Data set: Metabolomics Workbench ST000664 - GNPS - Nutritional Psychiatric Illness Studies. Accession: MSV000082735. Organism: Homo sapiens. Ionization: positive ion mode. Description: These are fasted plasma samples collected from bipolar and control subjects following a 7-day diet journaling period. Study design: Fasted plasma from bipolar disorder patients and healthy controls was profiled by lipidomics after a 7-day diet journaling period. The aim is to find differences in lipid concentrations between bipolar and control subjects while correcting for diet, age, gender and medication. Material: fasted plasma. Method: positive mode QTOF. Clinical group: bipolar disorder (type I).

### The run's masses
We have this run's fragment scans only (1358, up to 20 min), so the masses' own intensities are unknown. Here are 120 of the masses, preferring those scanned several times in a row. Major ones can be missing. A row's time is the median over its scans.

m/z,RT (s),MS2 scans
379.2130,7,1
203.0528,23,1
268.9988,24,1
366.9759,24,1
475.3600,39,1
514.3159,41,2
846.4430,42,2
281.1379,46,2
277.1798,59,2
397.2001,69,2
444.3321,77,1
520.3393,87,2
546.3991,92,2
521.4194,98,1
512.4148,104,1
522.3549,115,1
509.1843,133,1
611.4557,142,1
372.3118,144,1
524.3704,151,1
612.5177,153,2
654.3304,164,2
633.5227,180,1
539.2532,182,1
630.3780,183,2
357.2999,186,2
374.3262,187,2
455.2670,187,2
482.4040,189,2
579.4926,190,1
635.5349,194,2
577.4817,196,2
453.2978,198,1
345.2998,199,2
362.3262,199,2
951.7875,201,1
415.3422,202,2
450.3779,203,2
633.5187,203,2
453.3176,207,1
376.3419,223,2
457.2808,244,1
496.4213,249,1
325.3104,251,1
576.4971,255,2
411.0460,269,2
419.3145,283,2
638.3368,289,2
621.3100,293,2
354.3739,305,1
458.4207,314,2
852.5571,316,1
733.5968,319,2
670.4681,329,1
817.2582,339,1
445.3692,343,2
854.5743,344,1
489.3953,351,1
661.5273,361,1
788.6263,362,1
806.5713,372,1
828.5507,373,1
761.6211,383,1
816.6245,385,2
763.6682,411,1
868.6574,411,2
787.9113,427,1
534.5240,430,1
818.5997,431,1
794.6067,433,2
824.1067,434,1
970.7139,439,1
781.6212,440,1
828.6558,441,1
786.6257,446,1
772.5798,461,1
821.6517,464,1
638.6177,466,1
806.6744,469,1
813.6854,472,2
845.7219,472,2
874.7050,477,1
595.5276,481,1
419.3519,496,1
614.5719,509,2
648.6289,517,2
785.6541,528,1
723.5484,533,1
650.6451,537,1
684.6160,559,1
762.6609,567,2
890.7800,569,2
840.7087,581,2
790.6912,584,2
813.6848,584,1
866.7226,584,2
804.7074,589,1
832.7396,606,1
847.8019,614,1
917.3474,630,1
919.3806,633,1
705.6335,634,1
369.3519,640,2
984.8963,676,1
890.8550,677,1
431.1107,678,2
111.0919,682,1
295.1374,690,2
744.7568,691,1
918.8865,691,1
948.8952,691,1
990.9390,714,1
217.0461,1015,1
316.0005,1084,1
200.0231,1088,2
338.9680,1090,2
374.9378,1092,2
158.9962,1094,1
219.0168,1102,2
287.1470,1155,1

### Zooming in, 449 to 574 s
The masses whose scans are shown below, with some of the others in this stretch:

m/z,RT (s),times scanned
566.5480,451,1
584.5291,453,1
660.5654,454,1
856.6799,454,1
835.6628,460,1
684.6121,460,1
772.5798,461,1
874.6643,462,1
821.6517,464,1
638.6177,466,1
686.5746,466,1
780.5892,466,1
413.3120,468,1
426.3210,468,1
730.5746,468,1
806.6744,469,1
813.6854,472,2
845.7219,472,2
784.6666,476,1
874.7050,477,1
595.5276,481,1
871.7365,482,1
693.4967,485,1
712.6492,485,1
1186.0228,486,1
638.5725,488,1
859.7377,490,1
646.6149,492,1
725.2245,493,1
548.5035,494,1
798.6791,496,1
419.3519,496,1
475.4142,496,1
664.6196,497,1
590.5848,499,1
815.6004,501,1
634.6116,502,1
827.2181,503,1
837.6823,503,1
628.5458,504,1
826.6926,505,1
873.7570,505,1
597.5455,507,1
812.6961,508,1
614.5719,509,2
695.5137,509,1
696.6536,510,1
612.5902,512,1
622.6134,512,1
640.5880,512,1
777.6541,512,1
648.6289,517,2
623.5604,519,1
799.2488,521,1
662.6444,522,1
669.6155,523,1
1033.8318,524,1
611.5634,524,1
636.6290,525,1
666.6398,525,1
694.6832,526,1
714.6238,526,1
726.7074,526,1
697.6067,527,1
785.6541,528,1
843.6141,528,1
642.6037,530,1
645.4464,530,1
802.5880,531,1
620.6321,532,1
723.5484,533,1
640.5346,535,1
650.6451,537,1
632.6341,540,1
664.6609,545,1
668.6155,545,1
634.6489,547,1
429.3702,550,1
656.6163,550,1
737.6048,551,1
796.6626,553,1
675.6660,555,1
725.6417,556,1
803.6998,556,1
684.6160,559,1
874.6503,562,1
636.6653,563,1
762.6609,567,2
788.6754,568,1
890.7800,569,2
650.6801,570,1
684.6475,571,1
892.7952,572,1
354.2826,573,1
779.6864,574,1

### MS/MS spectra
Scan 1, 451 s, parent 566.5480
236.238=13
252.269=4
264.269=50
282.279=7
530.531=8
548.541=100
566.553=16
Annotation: Cer 18:1;O2/18:0, C36H71NO3, [M+H]+; ceramide by its class-specific fragments.
Fragment ions:
  236.238: C16H30N+
  252.269: C17H34N+
  264.269: C18H34N+
  282.279: C18H36NO+
  530.531: C36H68NO+ loss of 2 H2O
  548.541: C36H70NO2+ loss of H2O
  566.553: precursor

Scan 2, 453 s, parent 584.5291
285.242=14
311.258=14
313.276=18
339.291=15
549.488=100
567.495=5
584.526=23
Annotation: Likely formula C35H66O5 ([M+NH4]+, ion C35H70NO5+). (p = 1.00).
Fragment ions:
  285.242: C17H33O3+
  311.258: C19H35O3+
  313.276: C19H37O3+
  339.291: C21H39O3+
  549.488: C35H65O4+ loss of H2O + NH3
  584.526: precursor

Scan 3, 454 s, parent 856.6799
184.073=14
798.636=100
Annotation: Ion formula probably C49H95NO8P+. (p = 0.68).
Fragment ions:
  184.073: C5H15NO4P+
  798.636: C46H89NO7P+ loss of C3H6O

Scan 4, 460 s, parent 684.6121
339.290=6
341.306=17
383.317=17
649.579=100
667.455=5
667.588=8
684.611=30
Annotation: Likely formula C41H78O6 ([M+NH4]+, ion C41H82NO6+). (p = 0.94).
Fragment ions:
  339.290: C21H39O3+
  341.306: C21H41O3+
  383.317: C23H43O4+
  649.579: C41H77O5+ loss of H2O + NH3
  667.588: C41H79O6+ loss of NH3
  684.611: precursor

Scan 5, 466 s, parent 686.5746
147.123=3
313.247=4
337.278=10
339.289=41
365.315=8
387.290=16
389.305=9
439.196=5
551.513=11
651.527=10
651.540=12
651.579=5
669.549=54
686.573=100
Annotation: DG 40:6, C43H72O5, [M+NH4]+; diacylglycerol by its class-specific fragments.
Fragment ions:
  337.278: C24H35N+•
  339.289: C21H39O3+
  387.290: C25H39O3+
  389.305: C25H41O3+
  651.540: C43H71O4+ loss of H2O + NH3
  669.549: C43H73O5+ loss of NH3
  686.573: precursor

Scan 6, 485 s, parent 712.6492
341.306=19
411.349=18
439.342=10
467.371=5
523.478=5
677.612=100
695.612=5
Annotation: Ion formula probably C43H86NO6+.
Fragment ions:
  341.306: C21H41O3+
  411.349: C25H47O4+
  677.612: C43H81O5+ loss of H2O + NH3

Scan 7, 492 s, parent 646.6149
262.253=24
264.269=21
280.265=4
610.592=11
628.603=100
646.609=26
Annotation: Likely formula C42H79NO3 ([M+H]+, ion C42H80NO3+). (p = 0.99).
Fragment ions:
  262.253: C18H32N+
  264.269: C18H34N+
  280.265: C18H34NO+
  610.592: C42H76NO+ loss of 2 H2O
  628.603: C42H78NO2+ loss of H2O
  646.609: precursor

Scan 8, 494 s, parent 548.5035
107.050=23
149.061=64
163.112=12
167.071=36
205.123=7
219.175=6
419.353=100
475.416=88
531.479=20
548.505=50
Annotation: Composition C35H66NO3+; not identified further. (p = 1.00).
Fragment ions:
  107.050: C7H7O+
  149.061: C9H9O2+
  163.112: C11H15O+
  167.071: C9H11O3+
  205.123: C13H17O2+
  219.175: C15H23O+
  419.353: C27H47O3+
  475.416: C31H55O3+ loss of C4H11N
  531.479: C35H63O3+ loss of NH3
  548.505: precursor

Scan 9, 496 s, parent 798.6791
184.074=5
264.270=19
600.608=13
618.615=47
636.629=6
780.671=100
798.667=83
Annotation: Likely formula C47H91NO8 ([M+H]+, ion C47H92NO8+). (p = 1.00).
Fragment ions:
  264.270: C18H34N+
  600.608: C41H78NO+
  618.615: C45H78+•
  636.629: C41H82NO3+
  780.671: C47H90NO7+ loss of H2O

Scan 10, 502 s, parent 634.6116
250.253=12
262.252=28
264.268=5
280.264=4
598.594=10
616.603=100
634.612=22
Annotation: Likely formula C41H79NO3 ([M+H]+, ion C41H80NO3+). (p = 0.99).
Fragment ions:
  250.253: C17H32N+
  262.252: C18H32N+
  264.268: C18H34N+
  280.264: C18H34NO+
  598.594: C41H76NO+ loss of 2 H2O
  616.603: C41H78NO2+ loss of H2O
  634.612: precursor

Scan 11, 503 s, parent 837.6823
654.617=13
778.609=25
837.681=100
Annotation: [M+Na]+ of SM 42:1;O2, C47H95N2O6P. (p = 0.94).
Fragment ions:
  778.609: C44H86NNaO6P+ loss of C3H9N
  837.681: precursor

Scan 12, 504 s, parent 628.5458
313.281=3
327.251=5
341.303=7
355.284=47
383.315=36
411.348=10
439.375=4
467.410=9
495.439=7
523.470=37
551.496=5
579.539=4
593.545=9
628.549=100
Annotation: Likely formula C37H70O6 ([M+NH4]+, ion C37H74NO6+). (p = 0.97).
Fragment ions:
  355.284: C21H39O4+
  383.315: C23H43O4+
  411.348: C25H47O4+
  467.410: C29H55O4+
  495.439: C31H59O4+
  523.470: C33H63O4+
  628.549: precursor

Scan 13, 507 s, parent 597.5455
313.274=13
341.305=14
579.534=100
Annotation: Likely formula C37H72O5 ([M+H]+, ion C37H73O5+). (p = 1.00).
Fragment ions:
  313.274: C19H37O3+
  341.305: C21H41O3+
  579.534: C37H71O4+ loss of H2O

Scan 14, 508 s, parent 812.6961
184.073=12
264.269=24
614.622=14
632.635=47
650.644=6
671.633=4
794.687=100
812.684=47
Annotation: Likely formula C48H93NO8 ([M+H]+, ion C48H94NO8+). (p = 1.00).
Fragment ions:
  264.269: C18H34N+
  614.622: C42H80NO+
  632.635: C42H82NO2+
  650.644: C42H84NO3+
  671.633: C45H83O3+
  794.687: C48H92NO7+ loss of H2O

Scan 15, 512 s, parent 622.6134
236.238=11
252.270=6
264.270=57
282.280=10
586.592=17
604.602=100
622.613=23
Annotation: ceramide; Cer 18:1;O2/22:0; C40H79NO3; [M+H]+. Double-bond positions are not determined.
Fragment ions:
  236.238: C16H30N+
  252.270: C17H34N+
  264.270: C18H34N+
  282.280: C18H36NO+
  586.592: C40H76NO+ loss of 2 H2O
  604.602: C40H78NO2+ loss of H2O
  622.613: precursor

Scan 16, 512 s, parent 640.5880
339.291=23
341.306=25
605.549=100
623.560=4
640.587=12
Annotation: The fragments point to diacylglycerol: DG 18:0_18:1, C39H74O5, [M+NH4]+. Double-bond positions are not determined.
Fragment ions:
  339.291: C21H39O3+
  341.306: C21H41O3+
  605.549: C39H73O4+ loss of H2O + NH3
  623.560: C39H75O5+ loss of NH3
  640.587: precursor

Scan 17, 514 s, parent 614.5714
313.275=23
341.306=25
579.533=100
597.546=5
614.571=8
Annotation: Comes out with scan 13, and the two masses fit one molecule, C37H72O5, as [M+H]+ there and [M+NH4]+ here. diacylglycerol; DG 16:0_18:0; C37H72O5; [M+NH4]+. Branching and the place of the chain on the backbone are not determined.
Fragment ions:
  313.275: C19H37O3+
  341.306: C21H41O3+
  579.533: C37H71O4+ loss of H2O + NH3
  597.546: C37H73O5+ loss of NH3
  614.571: precursor

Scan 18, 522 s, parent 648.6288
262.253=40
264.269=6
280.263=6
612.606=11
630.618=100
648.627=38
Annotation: Composition C42H82NO3+; not identified further. (p = 1.00).
Fragment ions:
  262.253: C18H32N+
  264.269: C18H34N+
  280.263: C18H34NO+
  612.606: C42H78NO+ loss of 2 H2O
  630.618: C42H80NO2+ loss of H2O
  648.627: precursor

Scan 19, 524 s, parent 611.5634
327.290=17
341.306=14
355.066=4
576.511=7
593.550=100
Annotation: Ion formula probably C38H75O5+.
Fragment ions:
  327.290: C20H39O3+
  341.306: C21H41O3+
  593.550: C38H73O4+ loss of H2O

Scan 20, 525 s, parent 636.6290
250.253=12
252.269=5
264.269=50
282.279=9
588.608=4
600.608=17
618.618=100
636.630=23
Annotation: Fragments are those of a ceramide. Mass fits Cer 18:1;O2/23:0, C41H81NO3, as [M+H]+. Double-bond positions are not determined.
Fragment ions:
  250.253: C17H32N+
  252.269: C17H34N+
  264.269: C18H34N+
  282.279: C18H36NO+
  588.608: C40H78NO+ loss of CH4O2
  600.608: C41H78NO+ loss of 2 H2O
  618.618: C41H80NO2+ loss of H2O
  636.630: precursor

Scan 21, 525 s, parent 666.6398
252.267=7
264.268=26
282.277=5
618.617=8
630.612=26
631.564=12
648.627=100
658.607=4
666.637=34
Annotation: [M+H]+ of Cer 42:1;O3, C42H83NO4. (p = 0.99).
Fragment ions:
  264.268: C18H34N+
  618.617: C41H80NO2+ loss of CH4O2
  648.627: C42H82NO3+ loss of H2O
  666.637: precursor

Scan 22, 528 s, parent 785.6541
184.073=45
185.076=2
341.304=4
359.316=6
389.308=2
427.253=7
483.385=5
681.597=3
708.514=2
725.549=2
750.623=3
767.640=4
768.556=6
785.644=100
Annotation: sphingomyelin; SM 40:2;O2; C45H89N2O6P; [M+H]+. Sum composition; the individual chains are not resolved.
Fragment ions:
  184.073: C5H15NO4P+
  341.304: C21H41O3+
  750.623: C45H85NO5P+ loss of H2O + NH3
  767.640: C45H88N2O5P+ loss of H2O

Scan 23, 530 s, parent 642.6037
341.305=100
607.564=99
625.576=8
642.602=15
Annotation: DG 18:0_18:0, C39H76O5, [M+NH4]+; diacylglycerol by its class-specific fragments.
Fragment ions:
  341.305: C21H41O3+
  607.564: C39H75O4+ loss of H2O + NH3
  625.576: C39H77O5+ loss of NH3
  642.602: precursor

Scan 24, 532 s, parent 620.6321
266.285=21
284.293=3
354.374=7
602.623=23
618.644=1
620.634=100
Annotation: Composition C41H82NO2+; not identified further. (p = 1.00).
Fragment ions:
  266.285: C18H36N+
  354.374: C23H48NO+
  602.623: C41H80NO+ loss of H2O
  620.634: precursor

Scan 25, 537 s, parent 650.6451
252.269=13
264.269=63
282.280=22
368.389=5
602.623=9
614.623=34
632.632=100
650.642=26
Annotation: ceramide; Cer 18:1;O2/24:0; C42H83NO3; [M+H]+. Double-bond positions are not determined.
Fragment ions:
  252.269: C17H34N+
  264.269: C18H34N+
  282.280: C18H36NO+
  368.389: C24H50NO+
  602.623: C41H80NO+ loss of CH4O2
  614.623: C42H80NO+ loss of 2 H2O
  632.632: C42H82NO2+ loss of H2O
  650.642: precursor

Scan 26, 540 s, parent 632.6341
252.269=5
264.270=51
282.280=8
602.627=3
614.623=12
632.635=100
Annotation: Elutes with scan 25, and together they fit one molecule, C42H83NO3, as [M+H]+ there and [M+H-H2O]+ here. That would make the ion C42H82NO2+.
Fragment ions:
  252.269: C17H34N+
  264.270: C18H34N+
  282.280: C18H36NO+
  602.627: C41H80NO+ loss of CH2O
  614.623: C42H80NO+ loss of H2O
  632.635: precursor

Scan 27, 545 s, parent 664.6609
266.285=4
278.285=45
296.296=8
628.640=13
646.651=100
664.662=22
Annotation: Likely formula C43H85NO3 ([M+H]+, ion C43H86NO3+). (p = 0.99).
Fragment ions:
  266.285: C18H36N+
  278.285: C19H36N+
  296.296: C19H38NO+
  628.640: C43H82NO+ loss of 2 H2O
  646.651: C43H84NO2+ loss of H2O
  664.662: precursor

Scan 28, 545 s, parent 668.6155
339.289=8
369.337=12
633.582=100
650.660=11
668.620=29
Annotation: Likely formula C41H78O5 ([M+NH4]+, ion C41H82NO5+). (p = 0.98).
Fragment ions:
  339.289: C21H39O3+
  369.337: C23H45O3+
  633.582: C41H77O4+ loss of H2O + NH3
  668.620: precursor

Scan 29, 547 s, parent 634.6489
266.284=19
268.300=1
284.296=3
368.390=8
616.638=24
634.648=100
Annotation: Composition C42H84NO2+; not identified further. (p = 1.00).
Fragment ions:
  266.284: C18H36N+
  268.300: C18H38N+
  284.296: C18H38NO+
  368.390: C24H50NO+
  616.638: C42H82NO+ loss of H2O
  634.648: precursor

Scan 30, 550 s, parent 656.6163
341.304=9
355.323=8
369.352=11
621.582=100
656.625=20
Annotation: Ion formula probably C40H82NO5+.
Fragment ions:
  341.304: C21H41O3+
  355.323: C22H43O3+
  621.582: C40H77O4+ loss of H2O + NH3
  656.625: precursor

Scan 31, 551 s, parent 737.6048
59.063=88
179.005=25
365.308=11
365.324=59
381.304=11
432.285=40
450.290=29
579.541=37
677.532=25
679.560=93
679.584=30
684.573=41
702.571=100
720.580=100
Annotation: Losses from the precursor: NH3 to 720.580, H2O + NH3 to 702.571. No confident formula. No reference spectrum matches.

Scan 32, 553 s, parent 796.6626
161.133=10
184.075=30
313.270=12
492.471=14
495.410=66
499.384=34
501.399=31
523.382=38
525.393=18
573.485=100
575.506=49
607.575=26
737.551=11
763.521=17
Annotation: Small ions: 161.133 C12H17+. No confident formula. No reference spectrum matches.

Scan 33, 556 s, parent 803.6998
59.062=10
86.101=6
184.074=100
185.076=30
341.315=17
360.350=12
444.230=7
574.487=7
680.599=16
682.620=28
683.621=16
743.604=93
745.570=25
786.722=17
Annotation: [M+H]+ of SM 41:0;O2, C46H95N2O6P (rule-based lipid annotation). Sum composition; the individual chains are not resolved.
Fragment ions:
  184.074: C5H15NO4P+
  680.599: C38H83NO6P+

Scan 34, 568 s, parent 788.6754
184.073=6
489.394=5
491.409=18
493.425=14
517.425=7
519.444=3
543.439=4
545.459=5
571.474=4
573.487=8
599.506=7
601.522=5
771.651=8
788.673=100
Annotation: triacylglycerol; TG 46:4; C49H86O6; [M+NH4]+. Sum composition; the individual chains are not resolved.
Fragment ions:
  489.394: C31H53O4+
  491.409: C31H55O4+
  493.425: C31H57O4+
  517.425: C33H57O4+
  519.444: C33H59O4+
  543.439: C35H59O4+
  545.459: C35H61O4+
  571.474: C37H63O4+
  573.487: C37H65O4+
  599.506: C39H67O4+
  601.522: C39H69O4+
  771.651: C49H87O6+ loss of NH3
  788.673: precursor

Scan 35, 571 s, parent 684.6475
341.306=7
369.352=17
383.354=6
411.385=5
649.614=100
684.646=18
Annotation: Ion formula probably C42H86NO5+.
Fragment ions:
  341.306: C21H41O3+
  369.352: C27H45+
  383.354: C24H47O3+
  411.385: C26H51O3+
  649.614: C42H81O4+ loss of H2O + NH3
  684.646: precursor

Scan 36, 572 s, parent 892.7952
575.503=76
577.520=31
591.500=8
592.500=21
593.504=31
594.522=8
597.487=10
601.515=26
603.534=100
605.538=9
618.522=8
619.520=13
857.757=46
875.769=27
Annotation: Composition C55H106NO7+; not identified further. (p = 0.99).
Fragment ions:
  575.503: C37H67O4+
  577.520: C37H69O4+
  591.500: C37H67O5+
  593.504: C36H67NO5+•
  603.534: C39H71O4+
  619.520: C38H69NO5+•
  857.757: C55H101O6+ loss of H2O + NH3
  875.769: C55H103O7+ loss of NH3

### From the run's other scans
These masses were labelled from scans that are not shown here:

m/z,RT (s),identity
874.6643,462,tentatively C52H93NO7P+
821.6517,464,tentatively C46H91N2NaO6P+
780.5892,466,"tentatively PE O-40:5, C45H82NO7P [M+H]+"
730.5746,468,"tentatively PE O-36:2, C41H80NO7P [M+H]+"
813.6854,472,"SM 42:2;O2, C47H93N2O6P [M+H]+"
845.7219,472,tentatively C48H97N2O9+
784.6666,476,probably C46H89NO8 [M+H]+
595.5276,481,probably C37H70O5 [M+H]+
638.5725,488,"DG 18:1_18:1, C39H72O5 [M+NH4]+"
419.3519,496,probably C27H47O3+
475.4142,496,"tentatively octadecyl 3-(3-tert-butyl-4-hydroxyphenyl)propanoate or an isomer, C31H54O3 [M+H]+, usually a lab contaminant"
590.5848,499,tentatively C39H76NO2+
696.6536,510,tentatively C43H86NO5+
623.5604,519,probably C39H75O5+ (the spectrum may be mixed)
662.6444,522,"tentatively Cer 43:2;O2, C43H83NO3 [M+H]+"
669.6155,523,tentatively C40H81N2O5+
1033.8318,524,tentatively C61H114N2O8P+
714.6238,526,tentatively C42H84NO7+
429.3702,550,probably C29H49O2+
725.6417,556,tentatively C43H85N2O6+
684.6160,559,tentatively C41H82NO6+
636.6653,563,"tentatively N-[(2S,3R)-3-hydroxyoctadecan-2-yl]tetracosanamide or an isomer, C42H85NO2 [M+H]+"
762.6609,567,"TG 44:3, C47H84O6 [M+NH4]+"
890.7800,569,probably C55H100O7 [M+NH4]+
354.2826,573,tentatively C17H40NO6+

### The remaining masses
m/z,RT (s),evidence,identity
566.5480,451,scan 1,"Cer 18:1;O2/18:0, C36H71NO3 [M+H]+"
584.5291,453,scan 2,probably C35H66O5 [M+NH4]+
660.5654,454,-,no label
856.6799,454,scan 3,tentatively C49H95NO8P+
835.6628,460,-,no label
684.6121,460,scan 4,probably C41H78O6 [M+NH4]+
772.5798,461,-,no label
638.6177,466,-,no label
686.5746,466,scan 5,"DG 40:6, C43H72O5 [M+NH4]+"
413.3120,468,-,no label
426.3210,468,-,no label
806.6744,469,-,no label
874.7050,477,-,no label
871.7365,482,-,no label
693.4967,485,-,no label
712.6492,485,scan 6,tentatively C43H86NO6+
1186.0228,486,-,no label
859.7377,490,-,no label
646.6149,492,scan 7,probably C42H79NO3 [M+H]+
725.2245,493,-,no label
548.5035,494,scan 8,C35H66NO3+
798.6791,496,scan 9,probably C47H91NO8 [M+H]+
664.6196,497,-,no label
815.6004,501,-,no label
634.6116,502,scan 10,probably C41H79NO3 [M+H]+
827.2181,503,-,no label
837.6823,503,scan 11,"SM 42:1;O2, C47H95N2O6P [M+Na]+"
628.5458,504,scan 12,probably C37H70O6 [M+NH4]+
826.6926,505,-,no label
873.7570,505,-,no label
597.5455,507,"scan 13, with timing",probably [M+H]+ of the molecule that gives 614.5719 (DG 16:0_18:0)
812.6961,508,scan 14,probably C48H93NO8 [M+H]+
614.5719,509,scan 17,"DG 16:0_18:0, C37H72O5 [M+NH4]+"
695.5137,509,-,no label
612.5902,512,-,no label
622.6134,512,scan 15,"Cer 18:1;O2/22:0, C40H79NO3 [M+H]+"
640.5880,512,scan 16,"DG 18:0_18:1, C39H74O5 [M+NH4]+"
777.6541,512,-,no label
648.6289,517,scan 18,C42H82NO3+
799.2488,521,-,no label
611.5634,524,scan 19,tentatively C38H75O5+
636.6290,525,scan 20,"Cer 18:1;O2/23:0, C41H81NO3 [M+H]+"
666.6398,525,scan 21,"Cer 42:1;O3, C42H83NO4 [M+H]+"
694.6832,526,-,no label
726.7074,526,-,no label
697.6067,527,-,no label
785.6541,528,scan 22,"SM 40:2;O2, C45H89N2O6P [M+H]+"
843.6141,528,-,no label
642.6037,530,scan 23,"DG 18:0_18:0, C39H76O5 [M+NH4]+"
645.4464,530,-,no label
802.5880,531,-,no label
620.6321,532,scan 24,C41H82NO2+
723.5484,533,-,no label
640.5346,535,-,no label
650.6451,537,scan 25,"Cer 18:1;O2/24:0, C42H83NO3 [M+H]+"
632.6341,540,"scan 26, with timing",probably [M+H-H2O]+ of the molecule that gives 650.6451 (Cer 18:1;O2/24:0)
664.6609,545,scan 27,probably C43H85NO3 [M+H]+
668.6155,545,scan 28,probably C41H78O5 [M+NH4]+
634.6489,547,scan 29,C42H84NO2+
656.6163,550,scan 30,tentatively C40H82NO5+
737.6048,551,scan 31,no label
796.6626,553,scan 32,no label
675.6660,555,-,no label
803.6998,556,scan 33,"SM 41:0;O2, C46H95N2O6P [M+H]+"
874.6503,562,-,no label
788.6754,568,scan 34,"TG 46:4, C49H86O6 [M+NH4]+"
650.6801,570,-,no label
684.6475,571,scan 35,tentatively C42H86NO5+
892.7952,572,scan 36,C55H106NO7+
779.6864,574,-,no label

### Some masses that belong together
- At 509 s, 2 masses probably come from one molecule, DG 16:0_18:0 (C37H72O5): 614.5719 [M+NH4]+ and 597.5455 [M+H]+.
- At 537 s, 2 masses probably come from one molecule, Cer 18:1;O2/24:0 (C42H83NO3): 650.6451 [M+H]+ and 632.6341 [M+H-H2O]+.